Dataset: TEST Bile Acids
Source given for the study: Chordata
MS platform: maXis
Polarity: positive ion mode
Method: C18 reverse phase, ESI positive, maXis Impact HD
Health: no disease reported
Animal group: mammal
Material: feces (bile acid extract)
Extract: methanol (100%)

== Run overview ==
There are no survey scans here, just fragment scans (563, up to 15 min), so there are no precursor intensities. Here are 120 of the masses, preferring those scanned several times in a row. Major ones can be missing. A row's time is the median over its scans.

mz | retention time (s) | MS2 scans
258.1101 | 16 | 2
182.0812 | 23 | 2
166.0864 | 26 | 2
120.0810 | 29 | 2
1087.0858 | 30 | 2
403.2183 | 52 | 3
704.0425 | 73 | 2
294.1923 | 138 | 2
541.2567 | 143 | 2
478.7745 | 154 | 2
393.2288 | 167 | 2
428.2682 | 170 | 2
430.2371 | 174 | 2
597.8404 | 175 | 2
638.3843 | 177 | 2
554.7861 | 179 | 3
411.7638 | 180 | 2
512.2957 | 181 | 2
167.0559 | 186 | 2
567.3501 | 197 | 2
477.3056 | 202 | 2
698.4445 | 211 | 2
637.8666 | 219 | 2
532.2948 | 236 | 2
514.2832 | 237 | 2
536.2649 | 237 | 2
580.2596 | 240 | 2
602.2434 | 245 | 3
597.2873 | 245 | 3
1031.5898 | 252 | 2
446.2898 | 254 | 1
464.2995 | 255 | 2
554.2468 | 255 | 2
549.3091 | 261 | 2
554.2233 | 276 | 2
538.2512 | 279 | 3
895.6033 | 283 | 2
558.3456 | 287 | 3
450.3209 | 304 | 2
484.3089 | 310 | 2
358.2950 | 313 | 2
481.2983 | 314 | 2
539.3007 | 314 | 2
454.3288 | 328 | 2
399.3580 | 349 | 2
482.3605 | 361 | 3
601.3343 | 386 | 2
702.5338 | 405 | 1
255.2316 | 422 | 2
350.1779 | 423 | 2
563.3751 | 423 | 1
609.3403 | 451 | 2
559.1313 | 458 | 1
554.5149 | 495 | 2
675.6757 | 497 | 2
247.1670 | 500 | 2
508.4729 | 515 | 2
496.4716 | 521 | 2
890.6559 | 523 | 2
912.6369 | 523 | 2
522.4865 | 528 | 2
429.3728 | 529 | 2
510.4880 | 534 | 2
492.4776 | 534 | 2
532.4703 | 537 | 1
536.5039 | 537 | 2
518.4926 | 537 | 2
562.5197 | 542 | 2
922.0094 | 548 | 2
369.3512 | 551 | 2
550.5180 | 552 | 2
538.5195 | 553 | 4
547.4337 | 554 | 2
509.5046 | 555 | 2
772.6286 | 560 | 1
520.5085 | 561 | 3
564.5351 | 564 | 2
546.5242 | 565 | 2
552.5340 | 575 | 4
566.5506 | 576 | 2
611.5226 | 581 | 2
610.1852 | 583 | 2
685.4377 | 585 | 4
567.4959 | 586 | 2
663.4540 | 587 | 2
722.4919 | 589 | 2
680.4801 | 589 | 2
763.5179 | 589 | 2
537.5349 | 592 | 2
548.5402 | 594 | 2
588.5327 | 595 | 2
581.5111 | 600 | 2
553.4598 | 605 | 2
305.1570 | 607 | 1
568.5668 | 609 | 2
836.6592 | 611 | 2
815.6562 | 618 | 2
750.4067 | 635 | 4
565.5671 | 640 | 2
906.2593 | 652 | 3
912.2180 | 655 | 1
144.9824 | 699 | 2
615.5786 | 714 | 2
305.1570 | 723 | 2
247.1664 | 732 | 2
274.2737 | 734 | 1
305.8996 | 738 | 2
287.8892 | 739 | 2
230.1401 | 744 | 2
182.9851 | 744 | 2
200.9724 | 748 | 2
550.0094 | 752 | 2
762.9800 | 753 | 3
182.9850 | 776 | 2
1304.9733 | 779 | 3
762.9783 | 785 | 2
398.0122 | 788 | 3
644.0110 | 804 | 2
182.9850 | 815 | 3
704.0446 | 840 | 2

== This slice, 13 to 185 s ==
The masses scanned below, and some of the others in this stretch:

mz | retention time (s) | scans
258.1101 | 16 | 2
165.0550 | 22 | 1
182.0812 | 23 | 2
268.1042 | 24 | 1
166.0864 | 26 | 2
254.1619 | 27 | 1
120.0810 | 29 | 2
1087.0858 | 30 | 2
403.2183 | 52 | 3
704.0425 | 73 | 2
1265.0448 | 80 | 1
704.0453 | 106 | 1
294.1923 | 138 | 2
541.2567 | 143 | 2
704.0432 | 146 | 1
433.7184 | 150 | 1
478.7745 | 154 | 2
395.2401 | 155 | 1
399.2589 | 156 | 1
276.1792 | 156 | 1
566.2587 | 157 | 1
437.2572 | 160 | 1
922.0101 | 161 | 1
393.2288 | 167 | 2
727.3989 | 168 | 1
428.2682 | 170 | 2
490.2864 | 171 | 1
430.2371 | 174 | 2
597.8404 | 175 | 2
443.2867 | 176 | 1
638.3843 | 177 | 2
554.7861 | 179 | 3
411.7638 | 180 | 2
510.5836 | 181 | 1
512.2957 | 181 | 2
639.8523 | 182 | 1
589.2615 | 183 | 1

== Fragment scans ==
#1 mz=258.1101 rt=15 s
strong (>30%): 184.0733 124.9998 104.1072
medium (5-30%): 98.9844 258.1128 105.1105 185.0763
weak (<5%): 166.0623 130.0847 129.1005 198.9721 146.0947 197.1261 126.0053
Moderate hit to Glycero-3-phosphocholine, C[N+](C)(C)CCOP(=O)([O-])OCC(O)CO; C8H20NO6P as [M+H]+. The formula is firmer than the structure.
Annotated peaks: 98.9844 = H4O4P+ | 104.1072 = C5H14NO+ | 124.9998 = C2H6O4P+ | 166.0623 = C5H13NO3P+ loss of C3H8O3 | 184.0733 = C5H15NO4P+ loss of C3H6O2 | 258.1128 = C8H21NO6P+ (precursor)

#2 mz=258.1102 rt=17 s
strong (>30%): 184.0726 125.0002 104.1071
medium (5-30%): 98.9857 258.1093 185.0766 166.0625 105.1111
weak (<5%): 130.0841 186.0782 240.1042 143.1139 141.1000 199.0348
Level 2: Glycero-3-phosphocholine | C8H20NO6P | [M+H]+ | C[N+](C)(C)CCOP(=O)([O-])OCC(O)CO A positional isomer or stereoisomer could give the same spectrum.
Annotated peaks: 104.1071 = C5H14NO+ choline | 125.0002 = C2H6O4P+ | 166.0625 = C5H13NO3P+ loss of C3H8O3 | 184.0726 = C5H15NO4P+ phosphocholine head group | 258.1093 = C8H21NO6P+ (precursor)

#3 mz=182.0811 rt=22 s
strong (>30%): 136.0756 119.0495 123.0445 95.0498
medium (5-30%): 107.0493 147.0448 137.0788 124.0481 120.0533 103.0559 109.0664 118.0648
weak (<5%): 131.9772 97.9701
Level 3: C9H11NO3 | [M+H]+ | Tyrosine or isomer | NC(Cc1ccc(O)cc1)C(=O)O The isomer o-Tyrosine (NC(Cc1ccccc1O)C(=O)O) fits about as well. (Carboxylic acids and derivatives).
Annotated peaks: 95.0498 = C6H7O+ loss of C3H5NO2 | 107.0493 = C7H7O+ loss of C2H5NO2 | 119.0495 = C8H7O+ loss of CH5NO2 | 123.0445 = C7H7O2+ loss of C2H5NO | 136.0756 = C8H10NO+ loss of CH2O2 | 147.0448 = C9H7O2+ loss of H2O + NH3

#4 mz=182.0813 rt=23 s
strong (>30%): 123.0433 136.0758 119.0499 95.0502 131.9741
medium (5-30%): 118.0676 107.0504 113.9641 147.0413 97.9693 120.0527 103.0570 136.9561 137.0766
C9H12NO3+; most likely C9H11NO3 as [M+H]+. No structure assigned. This scan alone may not settle the call.
Chance of each structure for C9H11NO3 [M+H]+: Tyrosine, NC(Cc1ccc(O)cc1)C(=O)O 0.27 | Adrenalone, CNCC(=O)c1ccc(O)c(O)c1 0.03 | o-Tyrosine, NC(Cc1ccccc1O)C(=O)O 0.03 | none of these 0.67
Annotated peaks: 119.0499 = C8H7O+ loss of CH5NO2 | 123.0433 = C7H7O2+ loss of C2H5NO | 136.0758 = C8H10NO+ loss of CH2O2

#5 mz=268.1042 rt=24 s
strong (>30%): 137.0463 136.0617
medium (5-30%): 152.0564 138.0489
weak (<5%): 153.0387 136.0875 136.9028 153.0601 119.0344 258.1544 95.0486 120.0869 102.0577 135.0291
[M+H]+ of C10H13N5O4; best candidate, uncertain: Adenosine, Nc1ncnc2c1ncn2C1OC(CO)C(O)C1O. Likely class: Purine nucleosides.
Chance of each structure for C10H13N5O4 [M+H]+: Adenosine, Nc1ncnc2c1ncn2C1OC(CO)C(O)C1O 0.64 | 2'-Deoxyguanosine, N=c1nc(O)c2ncn(C3CC(O)C(CO)O3)c2[nH]1 0.03 | none of these 0.33
Annotated peaks: 136.0617 = C5H6N5+ | 137.0463 = C5H5N4O+ | 152.0564 = C5H6N5O+

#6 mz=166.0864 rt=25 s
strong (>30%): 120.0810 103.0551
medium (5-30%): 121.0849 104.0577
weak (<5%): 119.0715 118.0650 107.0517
[M+H]+ of C9H11NO2, probably Phenylalanine, NC(Cc1ccccc1)C(=O)O. This scan alone may not settle the call.
Chance of each structure for C9H11NO2 [M+H]+: Phenylalanine, NC(Cc1ccccc1)C(=O)O 0.84 | none of these 0.16
Annotated peaks: 103.0551 = C8H7+ loss of CH5NO2 | 120.0810 = C8H10N+ phenylalanine immonium

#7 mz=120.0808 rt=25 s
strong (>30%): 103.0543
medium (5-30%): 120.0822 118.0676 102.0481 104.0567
Composition C8H10N+; not identified further. May be an in-source fragment.
Annotated peaks: 103.0543 = C8H7+ loss of NH3 | 120.0822 = C8H10N+ (precursor)

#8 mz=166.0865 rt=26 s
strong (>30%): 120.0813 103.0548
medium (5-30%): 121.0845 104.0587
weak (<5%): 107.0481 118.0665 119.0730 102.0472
[M+H]+ of C9H11NO2: Phenylalanine, NC(Cc1ccccc1)C(=O)O. Likely class: Carboxylic acids and derivatives.
Chance of each structure for C9H11NO2 [M+H]+: Phenylalanine, NC(Cc1ccccc1)C(=O)O 0.93 | none of these 0.07
Annotated peaks: 103.0548 = C8H7+ loss of CH5NO2 | 120.0813 = C8H10N+ phenylalanine immonium

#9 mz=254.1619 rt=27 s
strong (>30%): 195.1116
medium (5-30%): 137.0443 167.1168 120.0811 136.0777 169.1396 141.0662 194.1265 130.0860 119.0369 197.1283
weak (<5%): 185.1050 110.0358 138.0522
C11H20N5O2+; most likely C11H19N5O2 as [M+H]+. No structure assigned.
Chance of each structure for C11H19N5O2 [M+H]+: Verpacamide A, NC(N)=NCCCC1NC(=O)C2CCCN2C1=O 0.51 | none of these 0.49
Annotated peaks: 110.0358 = C4H4N3O+ | 120.0811 = C8H10N+ | 130.0860 = C6H12NO2+ | 141.0662 = C6H9N2O2+ | 167.1168 = C7H13N5+• | 195.1116 = C8H13N5O+• | 197.1283 = C10H17N2O2+ loss of CH3N3

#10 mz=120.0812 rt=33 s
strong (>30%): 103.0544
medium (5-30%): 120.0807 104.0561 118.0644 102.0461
Composition C8H10N+; not identified further.
Annotated peaks: 103.0544 = C8H7+ loss of NH3 | 120.0807 = C8H10N+ (precursor)

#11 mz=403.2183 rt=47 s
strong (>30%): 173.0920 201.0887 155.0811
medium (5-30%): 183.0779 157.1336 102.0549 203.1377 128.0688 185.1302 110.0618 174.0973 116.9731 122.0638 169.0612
By mass alone: 173.0920 C7H13N2O3+, 169.0612 C7H9N2O3+, 157.1336 C8H17N2O+, 102.0549 C4H8NO2+. Formula: undetermined. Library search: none.

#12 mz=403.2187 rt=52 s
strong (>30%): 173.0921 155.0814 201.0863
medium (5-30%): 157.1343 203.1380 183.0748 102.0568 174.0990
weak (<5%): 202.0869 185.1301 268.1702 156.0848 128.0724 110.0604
C17H31N4O7+; most likely C17H30N4O7 as [M+H]+. No structure assigned. Likely class: Polypeptides.
Annotated peaks: 155.0814 = C7H11N2O2+ | 157.1343 = C8H17N2O+ | 173.0921 = C7H13N2O3+ | 201.0863 = C8H13N2O4+

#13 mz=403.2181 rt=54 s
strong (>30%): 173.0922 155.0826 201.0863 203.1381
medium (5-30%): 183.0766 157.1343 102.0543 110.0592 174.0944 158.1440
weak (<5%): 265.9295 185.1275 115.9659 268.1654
C17H31N4O7+; most likely C17H30N4O7 as [M+H]+. No structure assigned. Likely class: Polypeptides.
Annotated peaks: 102.0543 = C4H8NO2+ | 110.0592 = C6H8NO+ | 155.0826 = C7H11N2O2+ | 157.1343 = C8H17N2O+ | 173.0922 = C7H13N2O3+ | 183.0766 = C8H11N2O3+ | 185.1275 = C9H17N2O2+ | 201.0863 = C8H13N2O4+ | 203.1381 = C9H19N2O3+

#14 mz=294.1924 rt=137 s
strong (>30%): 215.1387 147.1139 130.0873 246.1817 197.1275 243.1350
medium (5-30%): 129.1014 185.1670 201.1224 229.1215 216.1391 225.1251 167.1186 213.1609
By mass alone: 167.1186 C9H15N2O+. Formula: undetermined. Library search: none.

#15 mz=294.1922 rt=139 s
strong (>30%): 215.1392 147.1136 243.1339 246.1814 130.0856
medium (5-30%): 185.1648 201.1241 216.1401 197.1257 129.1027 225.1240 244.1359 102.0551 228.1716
By mass alone: 129.1027 C6H13N2O+, 102.0551 C4H8NO2+. Formula: undetermined. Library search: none.

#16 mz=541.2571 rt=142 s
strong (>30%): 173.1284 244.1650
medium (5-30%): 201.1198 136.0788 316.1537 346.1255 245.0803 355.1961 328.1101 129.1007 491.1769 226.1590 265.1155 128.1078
By mass alone: 173.1284 C8H17N2O2+. Formula: undetermined. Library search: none.

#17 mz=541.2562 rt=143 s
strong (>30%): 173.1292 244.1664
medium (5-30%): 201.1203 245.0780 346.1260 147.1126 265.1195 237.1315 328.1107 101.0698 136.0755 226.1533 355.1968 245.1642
By mass alone: 147.1126 C6H15N2O2+, 136.0755 C8H10NO+. Formula: undetermined. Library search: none.

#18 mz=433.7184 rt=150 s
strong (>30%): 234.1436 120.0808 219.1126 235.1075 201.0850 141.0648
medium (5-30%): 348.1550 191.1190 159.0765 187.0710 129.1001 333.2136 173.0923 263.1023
By mass alone: 173.0923 C7H13N2O3+, 159.0765 C6H11N2O3+, 120.0808 C8H10N+. Commonly read as 120.0808 (phenylalanine immonium), though other structures fit. Formula: undetermined. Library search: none.

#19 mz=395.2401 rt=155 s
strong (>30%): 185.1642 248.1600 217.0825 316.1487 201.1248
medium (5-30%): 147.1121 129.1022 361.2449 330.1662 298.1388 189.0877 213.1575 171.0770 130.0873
By mass alone: 171.0770 C7H11N2O3+, 129.1022 C6H13N2O+. Formula: undetermined. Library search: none.

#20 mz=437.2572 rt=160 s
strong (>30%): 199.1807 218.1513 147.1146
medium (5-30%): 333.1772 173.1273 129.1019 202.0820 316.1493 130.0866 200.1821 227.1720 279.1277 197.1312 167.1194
By mass alone: 130.0866 C6H12NO2+. Formula: undetermined. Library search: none.

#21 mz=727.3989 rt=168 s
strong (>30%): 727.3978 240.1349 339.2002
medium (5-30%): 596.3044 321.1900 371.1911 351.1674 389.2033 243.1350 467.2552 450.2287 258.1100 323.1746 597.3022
Formula: undetermined. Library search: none.

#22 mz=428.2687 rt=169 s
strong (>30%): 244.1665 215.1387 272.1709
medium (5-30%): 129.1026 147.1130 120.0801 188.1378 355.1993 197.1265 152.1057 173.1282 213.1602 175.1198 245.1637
By mass alone: 147.1130 C6H15N2O2+, 129.1026 C6H13N2O+. Formula: undetermined. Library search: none.

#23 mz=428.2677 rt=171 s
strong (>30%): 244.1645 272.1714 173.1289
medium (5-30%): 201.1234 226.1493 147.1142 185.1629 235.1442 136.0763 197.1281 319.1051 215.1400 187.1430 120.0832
By mass alone: 173.1289 C8H17N2O2+, 136.0763 C8H10NO+. Commonly read as 136.0763 (tyrosine immonium), though other structures fit. Formula: undetermined. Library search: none.

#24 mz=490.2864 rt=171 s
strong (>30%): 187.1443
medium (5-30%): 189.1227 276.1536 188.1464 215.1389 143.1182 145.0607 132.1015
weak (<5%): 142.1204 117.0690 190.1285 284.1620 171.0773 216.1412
By mass alone: 145.0607 C5H9N2O3+, 143.1182 C7H15N2O+. Formula: undetermined. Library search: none.

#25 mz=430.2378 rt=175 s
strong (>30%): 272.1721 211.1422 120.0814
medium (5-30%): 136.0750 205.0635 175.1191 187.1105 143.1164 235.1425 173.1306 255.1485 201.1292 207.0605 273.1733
By mass alone: 120.0814 C8H10N+. Commonly read as 120.0814 (phenylalanine immonium), though other structures fit. Formula: undetermined. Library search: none.

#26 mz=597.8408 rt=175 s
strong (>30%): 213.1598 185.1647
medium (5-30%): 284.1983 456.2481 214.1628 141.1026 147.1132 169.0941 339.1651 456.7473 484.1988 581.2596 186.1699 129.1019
By mass alone: 147.1132 C6H15N2O2+, 141.1026 C7H13N2O+. Formula: undetermined. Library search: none.

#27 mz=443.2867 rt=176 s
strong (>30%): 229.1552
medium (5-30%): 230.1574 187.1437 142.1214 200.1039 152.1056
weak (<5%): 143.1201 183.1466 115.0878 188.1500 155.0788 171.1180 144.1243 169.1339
Ion formula probably C21H39N4O6+.
Annotated peaks: 187.1437 = C9H19N2O2+ | 200.1039 = C8H14N3O3+ | 229.1552 = C11H21N2O3+

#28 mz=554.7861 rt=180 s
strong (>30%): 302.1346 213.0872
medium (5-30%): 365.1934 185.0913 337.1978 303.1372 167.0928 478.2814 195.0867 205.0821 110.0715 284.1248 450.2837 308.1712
By mass alone: 167.0928 C7H11N4O+, 110.0715 C5H8N3+. Formula: undetermined. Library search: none.

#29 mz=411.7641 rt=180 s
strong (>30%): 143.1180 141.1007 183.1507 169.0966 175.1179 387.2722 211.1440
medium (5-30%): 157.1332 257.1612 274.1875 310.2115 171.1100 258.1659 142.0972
By mass alone: 157.1332 C8H17N2O+, 143.1180 C7H15N2O+, 142.0972 C6H12N3O+. Formula: undetermined. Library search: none.

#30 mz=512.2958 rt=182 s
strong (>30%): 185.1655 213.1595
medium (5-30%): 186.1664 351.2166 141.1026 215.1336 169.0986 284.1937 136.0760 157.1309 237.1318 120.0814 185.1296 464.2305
By mass alone: 141.1026 C7H13N2O+, 136.0760 C8H10NO+, 120.0814 C8H10N+. Formula: undetermined. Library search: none.

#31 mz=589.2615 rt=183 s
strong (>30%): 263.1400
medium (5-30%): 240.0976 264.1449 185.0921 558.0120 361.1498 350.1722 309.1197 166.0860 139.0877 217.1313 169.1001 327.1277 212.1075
Formula: undetermined. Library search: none.

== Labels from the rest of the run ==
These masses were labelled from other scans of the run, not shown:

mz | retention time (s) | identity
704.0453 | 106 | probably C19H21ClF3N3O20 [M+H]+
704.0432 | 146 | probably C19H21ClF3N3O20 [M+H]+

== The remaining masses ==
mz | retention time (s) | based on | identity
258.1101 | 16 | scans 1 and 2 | putatively Glycero-3-phosphocholine, C8H20NO6P [M+H]+
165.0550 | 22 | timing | probably [M+H-NH3]+ of the molecule that gives 182.0812 (tentatively Tyrosine or an isomer)
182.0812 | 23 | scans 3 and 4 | tentatively Tyrosine or an isomer, C9H11NO3 [M+H]+
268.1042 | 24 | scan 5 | tentatively Adenosine, C10H13N5O4 [M+H]+
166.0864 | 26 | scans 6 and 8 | likely Phenylalanine, C9H11NO2 [M+H]+
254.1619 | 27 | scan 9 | probably C11H19N5O2 [M+H]+
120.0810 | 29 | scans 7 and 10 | probably C8H10N+
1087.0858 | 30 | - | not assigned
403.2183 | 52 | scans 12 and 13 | probably C17H30N4O7 [M+H]+
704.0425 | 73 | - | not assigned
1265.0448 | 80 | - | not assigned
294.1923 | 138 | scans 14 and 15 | not assigned
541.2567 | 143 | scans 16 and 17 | not assigned
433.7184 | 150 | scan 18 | not assigned
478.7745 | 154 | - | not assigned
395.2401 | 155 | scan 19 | not assigned
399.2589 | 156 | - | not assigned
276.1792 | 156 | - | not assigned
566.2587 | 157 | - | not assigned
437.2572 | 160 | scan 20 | not assigned
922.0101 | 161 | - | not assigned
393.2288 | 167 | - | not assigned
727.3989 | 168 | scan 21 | not assigned
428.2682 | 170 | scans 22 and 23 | not assigned
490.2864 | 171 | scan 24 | not assigned
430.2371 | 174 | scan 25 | not assigned
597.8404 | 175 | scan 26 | not assigned
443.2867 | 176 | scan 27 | tentatively C21H39N4O6+
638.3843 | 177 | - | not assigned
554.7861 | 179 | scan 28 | not assigned
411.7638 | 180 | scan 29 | not assigned
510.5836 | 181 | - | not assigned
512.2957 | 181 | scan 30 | not assigned
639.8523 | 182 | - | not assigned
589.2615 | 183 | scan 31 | not assigned

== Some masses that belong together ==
- At 23 s, 2 masses probably come from one molecule, tentatively Tyrosine or an isomer (C9H11NO3): 182.0812 [M+H]+ and 165.0550 [M+H-NH3]+.